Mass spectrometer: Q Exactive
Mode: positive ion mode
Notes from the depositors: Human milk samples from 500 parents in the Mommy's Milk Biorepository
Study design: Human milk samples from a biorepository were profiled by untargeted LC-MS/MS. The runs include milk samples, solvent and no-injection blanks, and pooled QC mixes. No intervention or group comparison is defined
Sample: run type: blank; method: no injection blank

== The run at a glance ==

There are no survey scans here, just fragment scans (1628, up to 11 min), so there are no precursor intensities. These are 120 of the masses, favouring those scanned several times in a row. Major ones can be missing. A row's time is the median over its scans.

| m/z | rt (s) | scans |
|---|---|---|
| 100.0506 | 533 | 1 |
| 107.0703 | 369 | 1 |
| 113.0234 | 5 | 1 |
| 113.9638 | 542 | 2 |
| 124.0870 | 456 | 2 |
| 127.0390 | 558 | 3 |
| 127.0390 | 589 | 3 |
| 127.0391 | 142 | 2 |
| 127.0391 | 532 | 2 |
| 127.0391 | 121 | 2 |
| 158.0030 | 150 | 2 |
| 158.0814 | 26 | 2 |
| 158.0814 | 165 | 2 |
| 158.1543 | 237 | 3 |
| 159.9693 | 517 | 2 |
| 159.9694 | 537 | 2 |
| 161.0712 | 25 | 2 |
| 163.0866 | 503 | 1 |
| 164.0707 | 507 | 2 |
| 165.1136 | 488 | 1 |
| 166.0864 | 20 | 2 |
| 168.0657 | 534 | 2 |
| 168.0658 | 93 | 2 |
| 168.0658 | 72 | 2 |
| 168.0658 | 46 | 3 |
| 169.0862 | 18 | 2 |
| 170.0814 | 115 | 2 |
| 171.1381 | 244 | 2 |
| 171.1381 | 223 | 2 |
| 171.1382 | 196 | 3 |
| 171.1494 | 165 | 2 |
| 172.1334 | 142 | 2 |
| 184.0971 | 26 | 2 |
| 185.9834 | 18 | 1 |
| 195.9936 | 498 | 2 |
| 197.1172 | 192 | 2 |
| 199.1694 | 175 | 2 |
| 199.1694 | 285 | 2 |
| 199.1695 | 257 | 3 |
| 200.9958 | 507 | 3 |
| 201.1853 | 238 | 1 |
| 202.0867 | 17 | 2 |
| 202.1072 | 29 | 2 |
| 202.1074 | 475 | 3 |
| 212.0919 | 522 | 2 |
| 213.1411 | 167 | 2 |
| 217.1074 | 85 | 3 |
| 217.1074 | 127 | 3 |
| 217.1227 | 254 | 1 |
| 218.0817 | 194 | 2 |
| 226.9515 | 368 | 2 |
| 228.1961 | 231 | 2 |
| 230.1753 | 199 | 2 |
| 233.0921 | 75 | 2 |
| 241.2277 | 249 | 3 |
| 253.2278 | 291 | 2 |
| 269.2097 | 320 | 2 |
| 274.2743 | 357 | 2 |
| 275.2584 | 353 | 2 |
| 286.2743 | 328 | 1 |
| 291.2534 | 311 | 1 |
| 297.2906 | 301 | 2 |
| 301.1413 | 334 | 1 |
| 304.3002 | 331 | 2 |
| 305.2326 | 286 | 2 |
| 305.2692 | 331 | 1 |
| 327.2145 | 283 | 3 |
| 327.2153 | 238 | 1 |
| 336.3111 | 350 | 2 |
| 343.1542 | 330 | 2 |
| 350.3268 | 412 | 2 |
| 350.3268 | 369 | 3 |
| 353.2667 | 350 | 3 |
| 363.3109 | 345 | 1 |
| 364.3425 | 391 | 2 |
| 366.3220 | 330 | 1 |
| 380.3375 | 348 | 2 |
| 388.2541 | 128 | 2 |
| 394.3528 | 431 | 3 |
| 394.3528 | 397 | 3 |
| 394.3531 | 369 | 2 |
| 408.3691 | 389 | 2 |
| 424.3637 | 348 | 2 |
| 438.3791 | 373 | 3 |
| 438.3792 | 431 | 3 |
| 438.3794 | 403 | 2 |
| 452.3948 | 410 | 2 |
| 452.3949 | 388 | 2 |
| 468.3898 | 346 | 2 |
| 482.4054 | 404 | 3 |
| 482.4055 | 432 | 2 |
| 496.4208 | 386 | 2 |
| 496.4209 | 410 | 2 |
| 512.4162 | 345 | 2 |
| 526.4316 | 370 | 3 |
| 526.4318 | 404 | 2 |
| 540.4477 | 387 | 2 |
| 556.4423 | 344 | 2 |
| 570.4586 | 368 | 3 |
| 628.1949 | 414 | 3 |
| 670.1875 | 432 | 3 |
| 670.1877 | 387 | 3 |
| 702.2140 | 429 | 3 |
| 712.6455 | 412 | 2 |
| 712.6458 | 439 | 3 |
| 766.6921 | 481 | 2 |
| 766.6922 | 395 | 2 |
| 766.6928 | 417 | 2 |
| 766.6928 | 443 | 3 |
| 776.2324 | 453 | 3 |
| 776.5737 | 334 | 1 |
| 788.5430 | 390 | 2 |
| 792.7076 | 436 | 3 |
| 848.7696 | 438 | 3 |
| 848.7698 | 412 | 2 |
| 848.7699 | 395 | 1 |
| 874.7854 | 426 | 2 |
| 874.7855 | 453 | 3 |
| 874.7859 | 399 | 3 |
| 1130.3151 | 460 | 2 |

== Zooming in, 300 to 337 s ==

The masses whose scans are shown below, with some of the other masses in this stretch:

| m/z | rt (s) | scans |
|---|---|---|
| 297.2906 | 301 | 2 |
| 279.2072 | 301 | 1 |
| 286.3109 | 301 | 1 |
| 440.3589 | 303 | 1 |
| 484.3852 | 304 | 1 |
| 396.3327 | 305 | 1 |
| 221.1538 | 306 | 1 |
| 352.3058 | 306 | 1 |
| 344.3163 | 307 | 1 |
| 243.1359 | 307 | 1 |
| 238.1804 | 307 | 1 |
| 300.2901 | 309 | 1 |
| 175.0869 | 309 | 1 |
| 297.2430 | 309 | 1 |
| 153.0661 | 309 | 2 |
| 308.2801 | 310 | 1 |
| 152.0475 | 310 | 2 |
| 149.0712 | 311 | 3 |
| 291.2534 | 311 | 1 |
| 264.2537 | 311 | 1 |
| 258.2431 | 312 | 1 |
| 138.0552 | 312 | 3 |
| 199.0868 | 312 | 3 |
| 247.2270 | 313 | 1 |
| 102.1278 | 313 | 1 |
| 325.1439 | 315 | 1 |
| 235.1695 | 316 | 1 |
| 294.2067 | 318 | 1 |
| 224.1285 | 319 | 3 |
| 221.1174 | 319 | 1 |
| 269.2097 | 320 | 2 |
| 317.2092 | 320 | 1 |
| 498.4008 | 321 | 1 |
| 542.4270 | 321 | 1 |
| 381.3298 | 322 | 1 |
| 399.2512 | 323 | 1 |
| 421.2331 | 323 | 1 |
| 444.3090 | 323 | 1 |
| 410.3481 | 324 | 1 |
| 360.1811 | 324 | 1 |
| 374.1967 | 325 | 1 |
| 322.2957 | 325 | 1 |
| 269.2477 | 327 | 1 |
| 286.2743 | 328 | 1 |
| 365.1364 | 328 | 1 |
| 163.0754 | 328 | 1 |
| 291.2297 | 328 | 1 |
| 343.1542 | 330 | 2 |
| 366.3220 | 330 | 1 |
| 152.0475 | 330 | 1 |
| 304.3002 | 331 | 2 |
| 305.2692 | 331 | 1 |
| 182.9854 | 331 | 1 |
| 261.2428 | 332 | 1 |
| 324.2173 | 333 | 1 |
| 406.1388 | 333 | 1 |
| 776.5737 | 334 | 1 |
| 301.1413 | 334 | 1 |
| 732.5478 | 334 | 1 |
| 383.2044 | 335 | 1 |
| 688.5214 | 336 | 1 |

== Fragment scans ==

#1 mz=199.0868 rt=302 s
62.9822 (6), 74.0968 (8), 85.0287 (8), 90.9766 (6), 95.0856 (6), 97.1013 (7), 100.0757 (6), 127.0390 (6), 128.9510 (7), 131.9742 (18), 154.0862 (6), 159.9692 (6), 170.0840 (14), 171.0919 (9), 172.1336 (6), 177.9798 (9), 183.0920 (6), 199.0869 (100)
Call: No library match. Formula: undetermined. Losses from the precursor: CO to 171.0919. Fragments with one fitting formula: 171.0919 C11H11N2+, 97.1013 C7H13+, 95.0856 C7H11+, 74.0968 C4H12N+.

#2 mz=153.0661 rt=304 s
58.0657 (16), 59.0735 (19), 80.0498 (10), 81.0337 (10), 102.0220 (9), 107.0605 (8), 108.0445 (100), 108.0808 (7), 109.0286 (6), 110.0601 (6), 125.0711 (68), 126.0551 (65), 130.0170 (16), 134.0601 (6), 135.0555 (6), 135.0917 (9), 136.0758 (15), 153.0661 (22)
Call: Ion C7H9N2O2+, likely [M+H]+ of C7H8N2O2; structure open. Estimated probability 0.85.
Peak assignments: 80.0498: C5H6N+ (C2H3NO2 lost); 81.0337: C5H5O+ (C2H4N2O lost); 107.0605: C6H7N2+ (CH2O2 lost); 108.0445: C6H6NO+ (CH3NO lost); 109.0286: C6H5O2+ (CH4N2 lost); 110.0601: C6H8NO+ (HNCO lost); 125.0711: C6H9N2O+ (CO lost); 126.0551: C6H8NO2+ (HCN lost); 135.0555: C7H7N2O+ (H2O lost); 153.0661: C7H9N2O2+ precursor

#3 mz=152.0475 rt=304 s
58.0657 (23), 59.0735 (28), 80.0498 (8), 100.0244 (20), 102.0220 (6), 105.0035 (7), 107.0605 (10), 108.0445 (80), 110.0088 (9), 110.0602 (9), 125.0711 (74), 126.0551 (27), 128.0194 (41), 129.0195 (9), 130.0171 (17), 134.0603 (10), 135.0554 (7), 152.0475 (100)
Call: Ion formula probably C6H11KNO+. Another ion of the same compound would help confirm this. Much of the strong signal is not assigned to this ion.

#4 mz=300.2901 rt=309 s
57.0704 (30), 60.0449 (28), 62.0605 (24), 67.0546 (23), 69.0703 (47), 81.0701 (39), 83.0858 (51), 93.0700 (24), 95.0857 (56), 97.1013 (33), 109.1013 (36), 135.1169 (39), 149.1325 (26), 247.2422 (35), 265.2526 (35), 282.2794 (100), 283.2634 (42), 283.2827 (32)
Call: Composition C18H38NO2+; not identified further. Estimated probability 1.00. Likely class: Fatty Acyls.
Peak assignments: 57.0704: C4H9+; 60.0449: C2H6NO+; 62.0605: C2H8NO+; 67.0546: C5H7+; 69.0703: C5H9+; 81.0701: C6H9+; 83.0858: C6H11+; 93.0700: C7H9+; 95.0857: C7H11+; 97.1013: C7H13+; 109.1013: C8H13+; 135.1169: C10H15+; 149.1325: C11H17+; 247.2422: C18H31+ (2 H2O + NH3 lost); 265.2526: C18H33O+ (H2O + NH3 lost); 282.2794: C18H36NO+ (H2O lost); 283.2634: C18H35O2+ (NH3 lost)

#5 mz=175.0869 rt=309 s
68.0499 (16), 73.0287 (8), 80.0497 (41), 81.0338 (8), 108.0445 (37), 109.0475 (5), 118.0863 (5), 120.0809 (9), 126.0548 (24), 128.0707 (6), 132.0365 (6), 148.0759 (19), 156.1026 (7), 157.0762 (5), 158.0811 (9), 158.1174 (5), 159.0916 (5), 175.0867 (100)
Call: Composition C10H11N2O+; not identified further. Estimated probability 0.99.
Peak assignments: 68.0499: C4H6N+ (C6H5NO lost); 80.0497: C5H6N+ (C5H5NO lost); 81.0338: C5H5O+ (C5H6N2 lost); 108.0445: C6H6NO+ (C4H5N lost); 120.0809: C8H10N+ (C2HNO lost); 148.0759: C9H10NO+ (HCN lost); 157.0762: C10H9N2+ (H2O lost); 175.0867: C10H11N2O+ precursor

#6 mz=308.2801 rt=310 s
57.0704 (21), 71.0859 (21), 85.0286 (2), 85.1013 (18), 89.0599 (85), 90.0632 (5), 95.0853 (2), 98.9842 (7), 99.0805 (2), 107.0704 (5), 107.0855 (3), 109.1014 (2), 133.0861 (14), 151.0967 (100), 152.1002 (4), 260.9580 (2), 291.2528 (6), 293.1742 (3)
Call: Ion C16H38NO4+, likely [M+NH4]+ of C16H34O4; structure open. Estimated probability 0.96. Likely class: Organooxygen compounds.
Peak assignments: 57.0704: C4H9+; 71.0859: C5H11+; 85.1013: C6H13+; 107.0704: C4H11O3+; 151.0967: C6H15O4+ (C10H23N lost); 291.2528: C16H35O4+ (NH3 lost)
Chance of each structure for C16H34O4 [M+NH4]+: 2-[2-(2-decoxyethoxy)ethoxy]ethanol, CCCCCCCCCCOCCOCCOCCO 0.49; 2-[2-[2-(8-methylnonoxy)ethoxy]ethoxy]ethanol, CC(C)CCCCCCCOCCOCCOCCO 0.14; 2-[2-[2-(3-methylnonoxy)ethoxy]ethoxy]ethanol, CCCCCCC(C)CCOCCOCCOCCO 0.06; 2-[2-[2-(7-methylnonoxy)ethoxy]ethoxy]ethanol, CCC(C)CCCCCCOCCOCCOCCO 0.04; not listed 0.27

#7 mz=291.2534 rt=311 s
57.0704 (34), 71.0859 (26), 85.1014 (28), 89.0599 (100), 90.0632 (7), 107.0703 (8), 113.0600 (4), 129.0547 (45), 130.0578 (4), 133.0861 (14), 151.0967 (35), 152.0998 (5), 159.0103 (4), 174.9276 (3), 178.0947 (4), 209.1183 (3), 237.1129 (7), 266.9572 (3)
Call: Elutes with scan 6, and the two masses fit one molecule, C16H34O4, as [M+NH4]+ there and [M+H]+ here. [M+H]+ of C16H34O4; a weak lead is 2-[2-(2-decoxyethoxy)ethoxy]ethanol, CCCCCCCCCCOCCOCCOCCO or something close to it. Estimated probability 0.69. Likely class: Organooxygen compounds.
Peak assignments: 57.0704: C4H9+; 71.0859: C5H11+; 85.1014: C6H13+; 107.0703: C4H11O3+ (C12H24O lost); 113.0600: C6H9O2+; 151.0967: C6H15O4+ (C10H20 lost)

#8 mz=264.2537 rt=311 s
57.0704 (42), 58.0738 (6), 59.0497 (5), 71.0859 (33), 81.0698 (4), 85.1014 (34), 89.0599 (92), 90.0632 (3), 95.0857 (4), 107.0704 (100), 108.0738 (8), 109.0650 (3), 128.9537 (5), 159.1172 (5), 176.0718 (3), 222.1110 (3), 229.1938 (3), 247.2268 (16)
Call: Ion C14H34NO3+, likely [M+NH4]+ of C14H30O3; structure open. Estimated probability 0.96.
Peak assignments: 57.0704: C4H9+; 59.0497: C3H7O+; 71.0859: C5H11+; 81.0698: C6H9+; 85.1014: C6H13+; 95.0857: C7H11+; 107.0704: C4H11O3+ (C10H23N lost); 247.2268: C14H31O3+ (NH3 lost)
Chance of each structure for C14H30O3 [M+NH4]+: 2-(2-decoxyethoxy)ethanol, CCCCCCCCCCOCCOCCO 0.24; 2-[2-(8-methylnonoxy)ethoxy]ethanol, CC(C)CCCCCCCOCCOCCO 0.08; 2-[2-(7-methylnonoxy)ethoxy]ethanol, CCC(C)CCCCCCOCCOCCO 0.04; not listed 0.64

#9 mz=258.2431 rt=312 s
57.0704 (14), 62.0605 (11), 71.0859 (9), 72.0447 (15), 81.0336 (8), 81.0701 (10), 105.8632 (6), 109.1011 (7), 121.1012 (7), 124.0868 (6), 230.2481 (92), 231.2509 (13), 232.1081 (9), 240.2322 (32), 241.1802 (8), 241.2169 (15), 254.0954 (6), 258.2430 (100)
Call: Composition C15H32NO2+; not identified further. Estimated probability 0.99.
Peak assignments: 57.0704: C4H9+; 62.0605: C2H8NO+ (C13H24O lost); 71.0859: C5H11+ (C10H21NO2 lost); 72.0447: C3H6NO+ (C12H26O lost); 81.0336: C5H5O+; 81.0701: C6H9+; 109.1011: C8H13+; 121.1012: C9H13+; 230.2481: C14H32NO+ (CO lost); 240.2322: C15H30NO+ (H2O lost); 241.2169: C15H29O2+ (NH3 lost); 258.2430: C15H32NO2+ precursor
Chance of each structure for C15H31NO2 [M+H]+: NAE 13:0, CCCCCCCCCCCCC(=O)NCCO 0.06; not listed 0.94

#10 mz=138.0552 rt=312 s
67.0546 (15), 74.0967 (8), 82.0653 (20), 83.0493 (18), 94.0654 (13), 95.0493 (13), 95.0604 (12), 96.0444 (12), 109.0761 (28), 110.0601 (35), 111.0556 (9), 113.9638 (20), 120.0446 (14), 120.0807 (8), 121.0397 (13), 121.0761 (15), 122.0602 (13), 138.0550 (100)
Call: Composition C7H8NO2+; not identified further.

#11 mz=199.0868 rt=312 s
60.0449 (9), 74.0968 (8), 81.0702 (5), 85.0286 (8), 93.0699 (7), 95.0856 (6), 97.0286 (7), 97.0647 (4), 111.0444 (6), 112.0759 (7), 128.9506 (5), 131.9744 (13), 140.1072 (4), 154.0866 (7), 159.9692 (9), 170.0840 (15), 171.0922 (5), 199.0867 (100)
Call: Ion C12H11N2O+, likely [M+H]+ of C12H10N2O; structure open.

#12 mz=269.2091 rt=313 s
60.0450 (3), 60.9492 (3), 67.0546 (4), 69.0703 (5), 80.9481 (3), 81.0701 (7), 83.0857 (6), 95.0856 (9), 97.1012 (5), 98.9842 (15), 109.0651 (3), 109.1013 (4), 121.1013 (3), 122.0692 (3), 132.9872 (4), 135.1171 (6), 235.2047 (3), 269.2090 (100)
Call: Composition C14H30NaO3+; not identified further. Another ion of the same compound would help confirm this.

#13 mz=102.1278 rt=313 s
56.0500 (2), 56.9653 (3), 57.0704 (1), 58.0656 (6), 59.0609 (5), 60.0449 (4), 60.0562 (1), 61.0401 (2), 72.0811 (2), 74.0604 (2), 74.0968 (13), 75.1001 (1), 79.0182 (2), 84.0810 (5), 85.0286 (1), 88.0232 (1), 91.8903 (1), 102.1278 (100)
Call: [M+H]+ of C6H15N; best candidate, uncertain: Triethylamine, CCN(CC)CC.

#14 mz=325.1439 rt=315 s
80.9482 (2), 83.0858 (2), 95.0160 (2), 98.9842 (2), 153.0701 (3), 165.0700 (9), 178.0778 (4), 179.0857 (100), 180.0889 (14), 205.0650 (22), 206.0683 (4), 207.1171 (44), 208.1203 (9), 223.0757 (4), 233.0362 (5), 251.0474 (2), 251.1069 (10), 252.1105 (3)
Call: Composition C20H21O4+; not identified further. Estimated probability 1.00.
Peak assignments: 165.0700: C13H9+ (C7H12O4 lost); 179.0857: C14H11+ (C6H10O4 lost); 205.0650: C15H9O+ (C5H12O3 lost); 207.1171: C16H15+ (C4H6O4 lost); 251.1069: C17H15O2+ (C3H6O2 lost)

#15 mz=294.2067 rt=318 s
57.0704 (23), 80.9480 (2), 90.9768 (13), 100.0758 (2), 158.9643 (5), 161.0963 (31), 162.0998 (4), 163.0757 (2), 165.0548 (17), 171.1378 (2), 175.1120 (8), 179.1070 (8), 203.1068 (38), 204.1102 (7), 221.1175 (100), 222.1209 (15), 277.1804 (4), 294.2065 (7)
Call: Composition C17H28NO3+; not identified further. Estimated probability 1.00.
Peak assignments: 57.0704: C4H9+; 161.0963: C11H13O+ (C6H15NO2 lost); 165.0548: C9H9O3+ (C8H19N lost); 175.1120: C12H15O+ (C5H13NO2 lost); 179.1070: C11H15O2+ (C6H13NO lost); 221.1175: C13H17O3+ (C4H11N lost); 294.2065: C17H28NO3+ precursor

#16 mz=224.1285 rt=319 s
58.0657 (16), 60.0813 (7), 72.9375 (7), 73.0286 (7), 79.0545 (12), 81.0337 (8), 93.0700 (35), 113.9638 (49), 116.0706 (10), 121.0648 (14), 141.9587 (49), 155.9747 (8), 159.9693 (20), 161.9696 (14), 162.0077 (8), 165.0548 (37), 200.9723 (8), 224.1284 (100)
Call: Composition C12H18NO3+; not identified further.

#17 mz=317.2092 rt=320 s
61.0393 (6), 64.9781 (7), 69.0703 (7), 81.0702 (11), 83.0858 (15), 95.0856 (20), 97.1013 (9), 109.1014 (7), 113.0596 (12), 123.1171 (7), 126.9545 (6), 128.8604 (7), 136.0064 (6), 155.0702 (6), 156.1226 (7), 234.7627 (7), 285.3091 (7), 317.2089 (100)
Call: Composition C18H30NaO3+; not identified further. Another ion of the same compound would help confirm this. Estimated probability 0.98.
Peak assignments: 69.0703: C5H9+; 81.0702: C6H9+; 83.0858: C6H11+; 95.0856: C7H11+; 97.1013: C7H13+; 109.1014: C8H13+; 113.0596: C6H9O2+; 123.1171: C9H15+ (C9H15NaO3 lost); 155.0702: C8H11O3+ (C10H19Na lost); 317.2089: C18H30NaO3+ precursor

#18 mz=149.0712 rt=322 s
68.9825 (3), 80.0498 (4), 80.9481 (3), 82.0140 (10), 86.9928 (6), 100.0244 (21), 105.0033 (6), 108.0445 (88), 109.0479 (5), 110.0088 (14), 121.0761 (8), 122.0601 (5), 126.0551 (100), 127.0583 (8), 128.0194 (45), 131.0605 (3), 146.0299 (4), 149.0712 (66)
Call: Composition C8H9N2O+; not identified further. Much of the strong signal is not assigned to this ion.

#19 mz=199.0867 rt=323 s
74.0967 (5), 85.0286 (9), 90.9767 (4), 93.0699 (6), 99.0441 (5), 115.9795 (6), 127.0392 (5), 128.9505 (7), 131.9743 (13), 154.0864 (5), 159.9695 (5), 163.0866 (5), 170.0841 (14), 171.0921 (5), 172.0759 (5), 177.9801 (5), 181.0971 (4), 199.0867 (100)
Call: Ion formula probably C12H11N2O+.

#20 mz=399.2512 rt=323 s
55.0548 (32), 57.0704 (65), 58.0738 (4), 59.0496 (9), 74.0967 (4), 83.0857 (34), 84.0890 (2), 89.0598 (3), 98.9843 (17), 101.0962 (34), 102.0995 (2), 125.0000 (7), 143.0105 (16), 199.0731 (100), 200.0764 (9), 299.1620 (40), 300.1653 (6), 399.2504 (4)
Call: C18H39O7P, seen as [M+H]+; assigned to Tri(butoxyethyl)phosphate, CCCCOCCOP(=O)(OCCOCCCC)OCCOCCCC. Estimated probability 0.97. Likely class: Organic phosphoric acids and derivatives.
Peak assignments: 55.0548: C4H7+; 57.0704: C4H9+ from *CCCC; 59.0496: C3H7O+; 83.0857: C6H11+; 98.9843: H4O4P+; 101.0962: C6H13O+ from *CCOCCCC; 125.0000: C2H6O4P+; 143.0105: C2H8O5P+; 199.0731: C6H16O5P+; 299.1620: C12H28O6P+ from *OP(=O)(OCCOCCCC)OCCOCCCC; 399.2504: C18H40O7P+ precursor
Chance of each structure for C18H39O7P [M+H]+: Tri(butoxyethyl)phosphate, CCCCOCCOP(=O)(OCCOCCCC)OCCOCCCC 0.97; not listed 0.03

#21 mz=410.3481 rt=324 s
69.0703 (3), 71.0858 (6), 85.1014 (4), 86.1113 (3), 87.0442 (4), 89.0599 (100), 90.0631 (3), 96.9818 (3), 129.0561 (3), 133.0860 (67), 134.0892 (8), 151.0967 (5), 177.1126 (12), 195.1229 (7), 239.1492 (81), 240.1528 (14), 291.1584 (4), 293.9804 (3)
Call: Ion C21H48NO6+, likely [M+NH4]+ of C21H44O6; structure open. Estimated probability 0.97. Likely class: Organooxygen compounds.
Peak assignments: 71.0858: C5H11+; 151.0967: C6H15O4+; 195.1229: C8H19O5+; 239.1492: C10H23O6+ (C11H25N lost)
Chance of each structure for C21H44O6 [M+NH4]+: 2-[2-[2-[2-(2-undecoxyethoxy)ethoxy]ethoxy]ethoxy]ethanol, CCCCCCCCCCCOCCOCCOCCOCCOCCO 0.43; CCCCCCCCCC(C)OCCOCCOCCOCCOCCO 0.19; CCCCCCCCC(CC)OCCOCCOCCOCCOCCO 0.06; not listed 0.32

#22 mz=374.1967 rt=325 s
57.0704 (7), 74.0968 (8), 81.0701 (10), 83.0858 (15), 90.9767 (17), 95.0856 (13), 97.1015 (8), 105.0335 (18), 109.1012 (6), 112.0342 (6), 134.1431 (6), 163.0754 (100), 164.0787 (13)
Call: Ion C21H28NO5+, likely [M+NH4]+ of C21H24O5; structure open. Estimated probability 0.85. Likely class: Benzene and substituted derivatives.
Peak assignments: 57.0704: C4H9+; 81.0701: C6H9+; 83.0858: C6H11+; 95.0856: C7H11+; 97.1015: C7H13+; 105.0335: C7H5O+; 109.1012: C8H13+; 163.0754: C10H11O2+
Chance of each structure for C21H24O5 [M+NH4]+: CC(COC(C)C(C)OC(=O)c1ccccc1)OC(=O)c1ccccc1 (in silico) 0.16; not listed 0.84

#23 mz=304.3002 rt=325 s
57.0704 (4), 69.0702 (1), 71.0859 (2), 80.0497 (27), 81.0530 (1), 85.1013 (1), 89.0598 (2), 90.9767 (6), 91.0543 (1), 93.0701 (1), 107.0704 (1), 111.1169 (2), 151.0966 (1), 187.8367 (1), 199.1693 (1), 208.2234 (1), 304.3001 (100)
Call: Cetylpyridinium, CCCCCCCCCCCCCCCC[n+]1ccccc1 or a close isomer (C21H38N, [M]+). Estimated probability 0.91.
Peak assignments: 57.0704: C4H9+; 71.0859: C5H11+; 80.0497: C5H6N+; 85.1013: C6H13+; 111.1169: C8H15+ (C13H23N lost); 304.3001: C21H38N+ precursor

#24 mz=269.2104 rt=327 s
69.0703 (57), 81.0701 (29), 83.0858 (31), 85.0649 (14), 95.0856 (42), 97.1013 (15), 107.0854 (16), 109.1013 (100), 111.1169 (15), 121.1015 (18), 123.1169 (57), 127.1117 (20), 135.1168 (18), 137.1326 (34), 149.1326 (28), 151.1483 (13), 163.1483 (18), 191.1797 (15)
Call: Composition C16H29O3+; not identified further. Estimated probability 0.99.
Peak assignments: 69.0703: C5H9+; 81.0701: C6H9+ (C10H20O3 lost); 83.0858: C6H11+ (C10H18O3 lost); 85.0649: C5H9O+ (C11H20O2 lost); 95.0856: C7H11+ (C9H18O3 lost); 97.1013: C7H13+ (C9H16O3 lost); 107.0854: C8H11+ (C8H18O3 lost); 109.1013: C8H13+ (C8H16O3 lost); 111.1169: C8H15+ (C8H14O3 lost); 121.1015: C9H13+ (C7H16O3 lost); 123.1169: C9H15+ (C7H14O3 lost); 127.1117: C8H15O+ (C8H14O2 lost); 135.1168: C10H15+ (C6H14O3 lost); 137.1326: C10H17+ (C6H12O3 lost); 149.1326: C11H17+ (C5H12O3 lost); 151.1483: C11H19+ (C5H10O3 lost); 163.1483: C12H19+ (C4H10O3 lost); 191.1797: C14H23+ (C2H6O3 lost)

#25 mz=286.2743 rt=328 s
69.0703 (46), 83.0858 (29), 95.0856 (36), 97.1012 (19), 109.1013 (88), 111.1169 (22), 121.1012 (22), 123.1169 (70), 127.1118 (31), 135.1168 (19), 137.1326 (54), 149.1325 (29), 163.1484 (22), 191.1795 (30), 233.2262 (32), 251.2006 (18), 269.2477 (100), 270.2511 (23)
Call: Ion C17H36NO2+, likely [M+NH4]+ of C17H32O2; structure open. Estimated probability 0.94.
Peak assignments: 69.0703: C5H9+; 83.0858: C6H11+; 95.0856: C7H11+; 97.1012: C7H13+ (C10H23NO2 lost); 109.1013: C8H13+; 111.1169: C8H15+ (C9H21NO2 lost); 121.1012: C9H13+; 123.1169: C9H15+; 127.1118: C8H15O+ (C9H21NO lost); 135.1168: C10H15+; 137.1326: C10H17+; 149.1325: C11H17+; 191.1795: C14H23+; 233.2262: C17H29+ (2 H2O + NH3 lost); 269.2477: C17H33O2+ (NH3 lost)

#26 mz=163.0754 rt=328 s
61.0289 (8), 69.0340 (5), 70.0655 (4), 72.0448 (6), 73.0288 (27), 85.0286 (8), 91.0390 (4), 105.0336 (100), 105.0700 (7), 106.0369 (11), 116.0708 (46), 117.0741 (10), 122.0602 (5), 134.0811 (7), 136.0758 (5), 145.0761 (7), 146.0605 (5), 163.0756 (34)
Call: Composition C10H11O2+; not identified further. May be an in-source fragment. Estimated probability 0.98.
Peak assignments: 61.0289: C2H5O2+ (C8H6 lost); 69.0340: C4H5O+ (C6H6O lost); 73.0288: C3H5O2+ (C7H6 lost); 85.0286: C4H5O2+ (C6H6 lost); 105.0336: C7H5O+ (C3H6O lost); 105.0700: C8H9+ (C2H2O2 lost); 163.0756: C10H11O2+ precursor

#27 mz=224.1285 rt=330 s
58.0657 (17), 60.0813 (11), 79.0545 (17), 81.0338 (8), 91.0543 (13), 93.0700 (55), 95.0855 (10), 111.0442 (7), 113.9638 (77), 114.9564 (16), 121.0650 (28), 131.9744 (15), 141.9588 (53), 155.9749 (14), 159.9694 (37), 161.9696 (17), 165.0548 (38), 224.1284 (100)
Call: Composition C12H18NO3+; not identified further.

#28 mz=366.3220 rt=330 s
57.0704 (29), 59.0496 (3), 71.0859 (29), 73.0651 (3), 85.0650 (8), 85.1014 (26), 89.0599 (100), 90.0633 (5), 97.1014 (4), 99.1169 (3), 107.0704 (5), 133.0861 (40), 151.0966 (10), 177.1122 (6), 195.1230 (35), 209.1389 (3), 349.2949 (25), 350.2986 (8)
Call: Ion C19H44NO5+, likely [M+NH4]+ of C19H40O5; structure open. Estimated probability 0.99. Likely class: Organooxygen compounds.
Peak assignments: 57.0704: C4H9+; 71.0859: C5H11+; 85.0650: C5H9O+; 85.1014: C6H13+; 107.0704: C4H11O3+; 151.0966: C6H15O4+; 195.1230: C8H19O5+ (C11H25N lost); 349.2949: C19H41O5+ (NH3 lost)
Chance of each structure for C19H40O5 [M+NH4]+: 2-[2-[2-(2-undecoxyethoxy)ethoxy]ethoxy]ethanol, CCCCCCCCCCCOCCOCCOCCOCCO 0.50; 2-[2-[2-[2-(9-methyldecoxy)ethoxy]ethoxy]ethoxy]ethanol, CC(C)CCCCCCCCOCCOCCOCCOCCO 0.04; not listed 0.46

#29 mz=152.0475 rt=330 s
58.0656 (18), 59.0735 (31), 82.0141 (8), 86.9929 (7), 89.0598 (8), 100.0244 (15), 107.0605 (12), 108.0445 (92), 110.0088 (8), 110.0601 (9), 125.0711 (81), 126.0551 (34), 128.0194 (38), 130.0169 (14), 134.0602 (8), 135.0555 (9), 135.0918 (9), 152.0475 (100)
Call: Ion formula probably C6H11KNO+. Another ion of the same compound would help confirm this. Much of the strong signal is not assigned to this ion.

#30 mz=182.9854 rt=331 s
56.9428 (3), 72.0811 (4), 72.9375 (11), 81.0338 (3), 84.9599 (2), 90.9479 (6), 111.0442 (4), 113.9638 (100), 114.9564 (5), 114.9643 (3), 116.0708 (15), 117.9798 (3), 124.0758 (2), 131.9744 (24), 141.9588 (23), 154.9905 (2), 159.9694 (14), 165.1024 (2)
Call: Reads as inorganic or metal-containing ion. Estimated probability 0.80.

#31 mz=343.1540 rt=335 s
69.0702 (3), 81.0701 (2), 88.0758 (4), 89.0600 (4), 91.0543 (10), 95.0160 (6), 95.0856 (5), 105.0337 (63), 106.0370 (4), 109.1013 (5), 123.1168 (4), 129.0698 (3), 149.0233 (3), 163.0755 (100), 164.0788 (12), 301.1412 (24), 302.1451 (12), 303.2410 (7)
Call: [M+H]+ of C20H22O5; best candidate, uncertain: Di(propylene glycol) dibenzoate, CC(COCC(C)OC(=O)c1ccccc1)OC(=O)c1ccccc1. Estimated probability 0.58. Likely class: Benzene and substituted derivatives.
Peak assignments: 91.0543: C7H7+; 95.0856: C7H11+; 105.0337: C7H5O+; 109.1013: C8H13+; 123.1168: C9H15+; 163.0755: C10H11O2+ (C10H12O3 lost)
Chance of each structure for C20H22O5 [M+H]+: Di(propylene glycol) dibenzoate, CC(COCC(C)OC(=O)c1ccccc1)OC(=O)c1ccccc1 0.58; 2-(2-benzoyloxypropoxy)propyl benzoate, CC(COC(=O)c1ccccc1)OCC(C)OC(=O)c1ccccc1 0.11; 3-(3-benzoyloxypropoxy)propyl benzoate, O=C(OCCCOCCCOC(=O)c1ccccc1)c1ccccc1 0.10; 2-(1-benzoyloxypropan-2-yloxy)propyl benzoate, CC(COC(=O)c1ccccc1)OC(C)COC(=O)c1ccccc1 0.09; not listed 0.12

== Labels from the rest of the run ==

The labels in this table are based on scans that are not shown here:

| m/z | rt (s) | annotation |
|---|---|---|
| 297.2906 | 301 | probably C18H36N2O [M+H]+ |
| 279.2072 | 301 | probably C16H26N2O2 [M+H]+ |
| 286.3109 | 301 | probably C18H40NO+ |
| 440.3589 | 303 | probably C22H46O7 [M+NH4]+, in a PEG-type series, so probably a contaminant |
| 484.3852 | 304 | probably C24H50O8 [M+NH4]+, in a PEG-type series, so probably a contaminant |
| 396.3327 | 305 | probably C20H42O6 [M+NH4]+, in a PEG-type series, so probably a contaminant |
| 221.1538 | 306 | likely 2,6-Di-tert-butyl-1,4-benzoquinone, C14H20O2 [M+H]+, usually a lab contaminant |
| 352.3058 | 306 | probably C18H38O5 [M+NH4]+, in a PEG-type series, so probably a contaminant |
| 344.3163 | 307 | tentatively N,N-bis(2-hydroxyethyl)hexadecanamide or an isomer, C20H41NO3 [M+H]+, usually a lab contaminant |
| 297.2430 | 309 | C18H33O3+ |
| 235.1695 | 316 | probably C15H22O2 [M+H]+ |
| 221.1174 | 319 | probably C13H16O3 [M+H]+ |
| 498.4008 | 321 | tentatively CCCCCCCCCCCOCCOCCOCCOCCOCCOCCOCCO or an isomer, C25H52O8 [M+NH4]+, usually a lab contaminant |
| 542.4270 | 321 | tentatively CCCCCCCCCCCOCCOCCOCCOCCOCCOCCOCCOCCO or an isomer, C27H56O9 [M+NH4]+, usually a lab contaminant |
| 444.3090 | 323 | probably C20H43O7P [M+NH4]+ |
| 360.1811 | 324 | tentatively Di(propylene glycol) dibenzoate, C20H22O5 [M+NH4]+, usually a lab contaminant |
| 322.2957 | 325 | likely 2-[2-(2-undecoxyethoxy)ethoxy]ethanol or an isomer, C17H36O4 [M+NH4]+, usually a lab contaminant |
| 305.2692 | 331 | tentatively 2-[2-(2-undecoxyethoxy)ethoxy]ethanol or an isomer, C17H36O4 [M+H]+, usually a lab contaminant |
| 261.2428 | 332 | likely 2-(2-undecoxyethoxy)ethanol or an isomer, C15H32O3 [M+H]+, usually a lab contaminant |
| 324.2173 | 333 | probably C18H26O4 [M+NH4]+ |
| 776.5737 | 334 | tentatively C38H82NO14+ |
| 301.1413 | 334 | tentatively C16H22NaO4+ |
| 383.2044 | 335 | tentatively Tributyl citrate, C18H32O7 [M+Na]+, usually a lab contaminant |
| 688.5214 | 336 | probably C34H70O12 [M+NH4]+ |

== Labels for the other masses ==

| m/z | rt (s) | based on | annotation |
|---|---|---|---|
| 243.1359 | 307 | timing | probably [M+Na]+ of the molecule that gives 221.1538 (likely 2,6-Di-tert-butyl-1,4-benzoquinone), usually a lab contaminant |
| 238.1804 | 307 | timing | probably [M+NH4]+ of the molecule that gives 221.1538 (likely 2,6-Di-tert-butyl-1,4-benzoquinone), usually a lab contaminant |
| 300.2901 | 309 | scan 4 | C18H38NO2+ |
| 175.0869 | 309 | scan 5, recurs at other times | C10H11N2O+ (perhaps background, or a peak's tail) |
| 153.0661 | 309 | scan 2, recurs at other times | probably C7H8N2O2 [M+H]+ (perhaps background, or a peak's tail) |
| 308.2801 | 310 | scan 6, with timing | probably [M+NH4]+ of the molecule that gives 291.2534 (tentatively 2-[2-(2-decoxyethoxy)ethoxy]ethanol or an isomer), usually a lab contaminant |
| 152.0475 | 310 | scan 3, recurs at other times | tentatively C6H11KNO+ (the spectrum may be mixed) (perhaps background, or a peak's tail) |
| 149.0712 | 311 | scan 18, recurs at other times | probably C8H9N2O+ (the spectrum may be mixed) (perhaps background, or a peak's tail) |
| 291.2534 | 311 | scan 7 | tentatively 2-[2-(2-decoxyethoxy)ethoxy]ethanol or an isomer, C16H34O4 [M+H]+, usually a lab contaminant |
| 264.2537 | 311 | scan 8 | probably C14H30O3 [M+NH4]+, in a PEG-type series, so probably a contaminant |
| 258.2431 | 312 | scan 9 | C15H32NO2+ |
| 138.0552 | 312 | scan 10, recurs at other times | probably C7H8NO2+ (perhaps background, or a peak's tail) |
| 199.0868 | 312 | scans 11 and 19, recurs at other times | probably C12H10N2O [M+H]+ (perhaps background, or a peak's tail) |
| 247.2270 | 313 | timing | probably [M+H]+ of the molecule that gives 264.2537 (C14H30O3), in a PEG-type series, so probably a contaminant |
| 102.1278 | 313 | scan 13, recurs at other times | tentatively Triethylamine, C6H15N [M+H]+, usually a lab contaminant (perhaps background, or a peak's tail) |
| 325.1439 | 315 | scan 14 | C20H21O4+ |
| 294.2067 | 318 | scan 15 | C17H28NO3+ |
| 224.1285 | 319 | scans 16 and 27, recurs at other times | probably C12H18NO3+ (perhaps background, or a peak's tail) |
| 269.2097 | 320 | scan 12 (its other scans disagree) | probably C14H30NaO3+ |
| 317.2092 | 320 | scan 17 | probably C18H30NaO3+ |
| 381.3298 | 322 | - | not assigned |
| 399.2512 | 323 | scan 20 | Tri(butoxyethyl)phosphate, C18H39O7P [M+H]+, usually a lab contaminant |
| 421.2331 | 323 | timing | probably [M+Na]+ of the molecule that gives 399.2512 (Tri(butoxyethyl)phosphate), usually a lab contaminant |
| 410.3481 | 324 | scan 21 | probably C21H44O6 [M+NH4]+ |
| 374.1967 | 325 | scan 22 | probably C21H24O5 [M+NH4]+ |
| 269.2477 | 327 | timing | probably [M+H]+ of the molecule that gives 286.2743 (C17H32O2) |
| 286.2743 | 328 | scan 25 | probably C17H32O2 [M+NH4]+ |
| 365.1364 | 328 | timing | probably [M+Na]+ of the molecule that gives 343.1542 (tentatively Di(propylene glycol) dibenzoate), usually a lab contaminant |
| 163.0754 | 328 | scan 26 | C10H11O2+ |
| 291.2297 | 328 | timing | probably [M+Na]+ of the molecule that gives 286.2743 (C17H32O2) |
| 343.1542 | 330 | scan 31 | tentatively Di(propylene glycol) dibenzoate, C20H22O5 [M+H]+, usually a lab contaminant |
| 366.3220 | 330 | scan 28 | probably C19H40O5 [M+NH4]+ |
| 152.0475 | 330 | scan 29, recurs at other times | tentatively C6H11KNO+ (the spectrum may be mixed) (perhaps background, or a peak's tail) |
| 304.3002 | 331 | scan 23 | Cetylpyridinium or an isomer, C21H38N [M]+, usually a lab contaminant |
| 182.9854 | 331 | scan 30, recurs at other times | probably an inorganic or metal-containing ion (perhaps background, or a peak's tail) |
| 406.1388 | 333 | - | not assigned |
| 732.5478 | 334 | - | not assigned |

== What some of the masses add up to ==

- At 306 s, 3 masses probably come from one molecule, likely 2,6-Di-tert-butyl-1,4-benzoquinone (C14H20O2), usually a lab contaminant: 221.1538 [M+H]+, 243.1359 [M+Na]+ and 238.1804 [M+NH4]+.
- At 311 s, 2 masses probably come from one molecule, tentatively 2-[2-(2-decoxyethoxy)ethoxy]ethanol or an isomer (C16H34O4), usually a lab contaminant: 291.2534 [M+H]+ and 308.2801 [M+NH4]+.
- At 311 s, 2 masses probably come from one molecule, C14H30O3, in a PEG-type series, so probably a contaminant: 264.2537 [M+NH4]+ and 247.2270 [M+H]+.
- At 323 s, 2 masses probably come from one molecule, Tri(butoxyethyl)phosphate (C18H39O7P), usually a lab contaminant: 399.2512 [M+H]+ and 421.2331 [M+Na]+.
- At 328 s, 3 masses probably come from one molecule, C17H32O2: 286.2743 [M+NH4]+, 269.2477 [M+H]+ and 291.2297 [M+Na]+.
- At 330 s, 2 masses probably come from one molecule, tentatively Di(propylene glycol) dibenzoate (C20H22O5), usually a lab contaminant: 343.1542 [M+H]+ and 365.1364 [M+Na]+.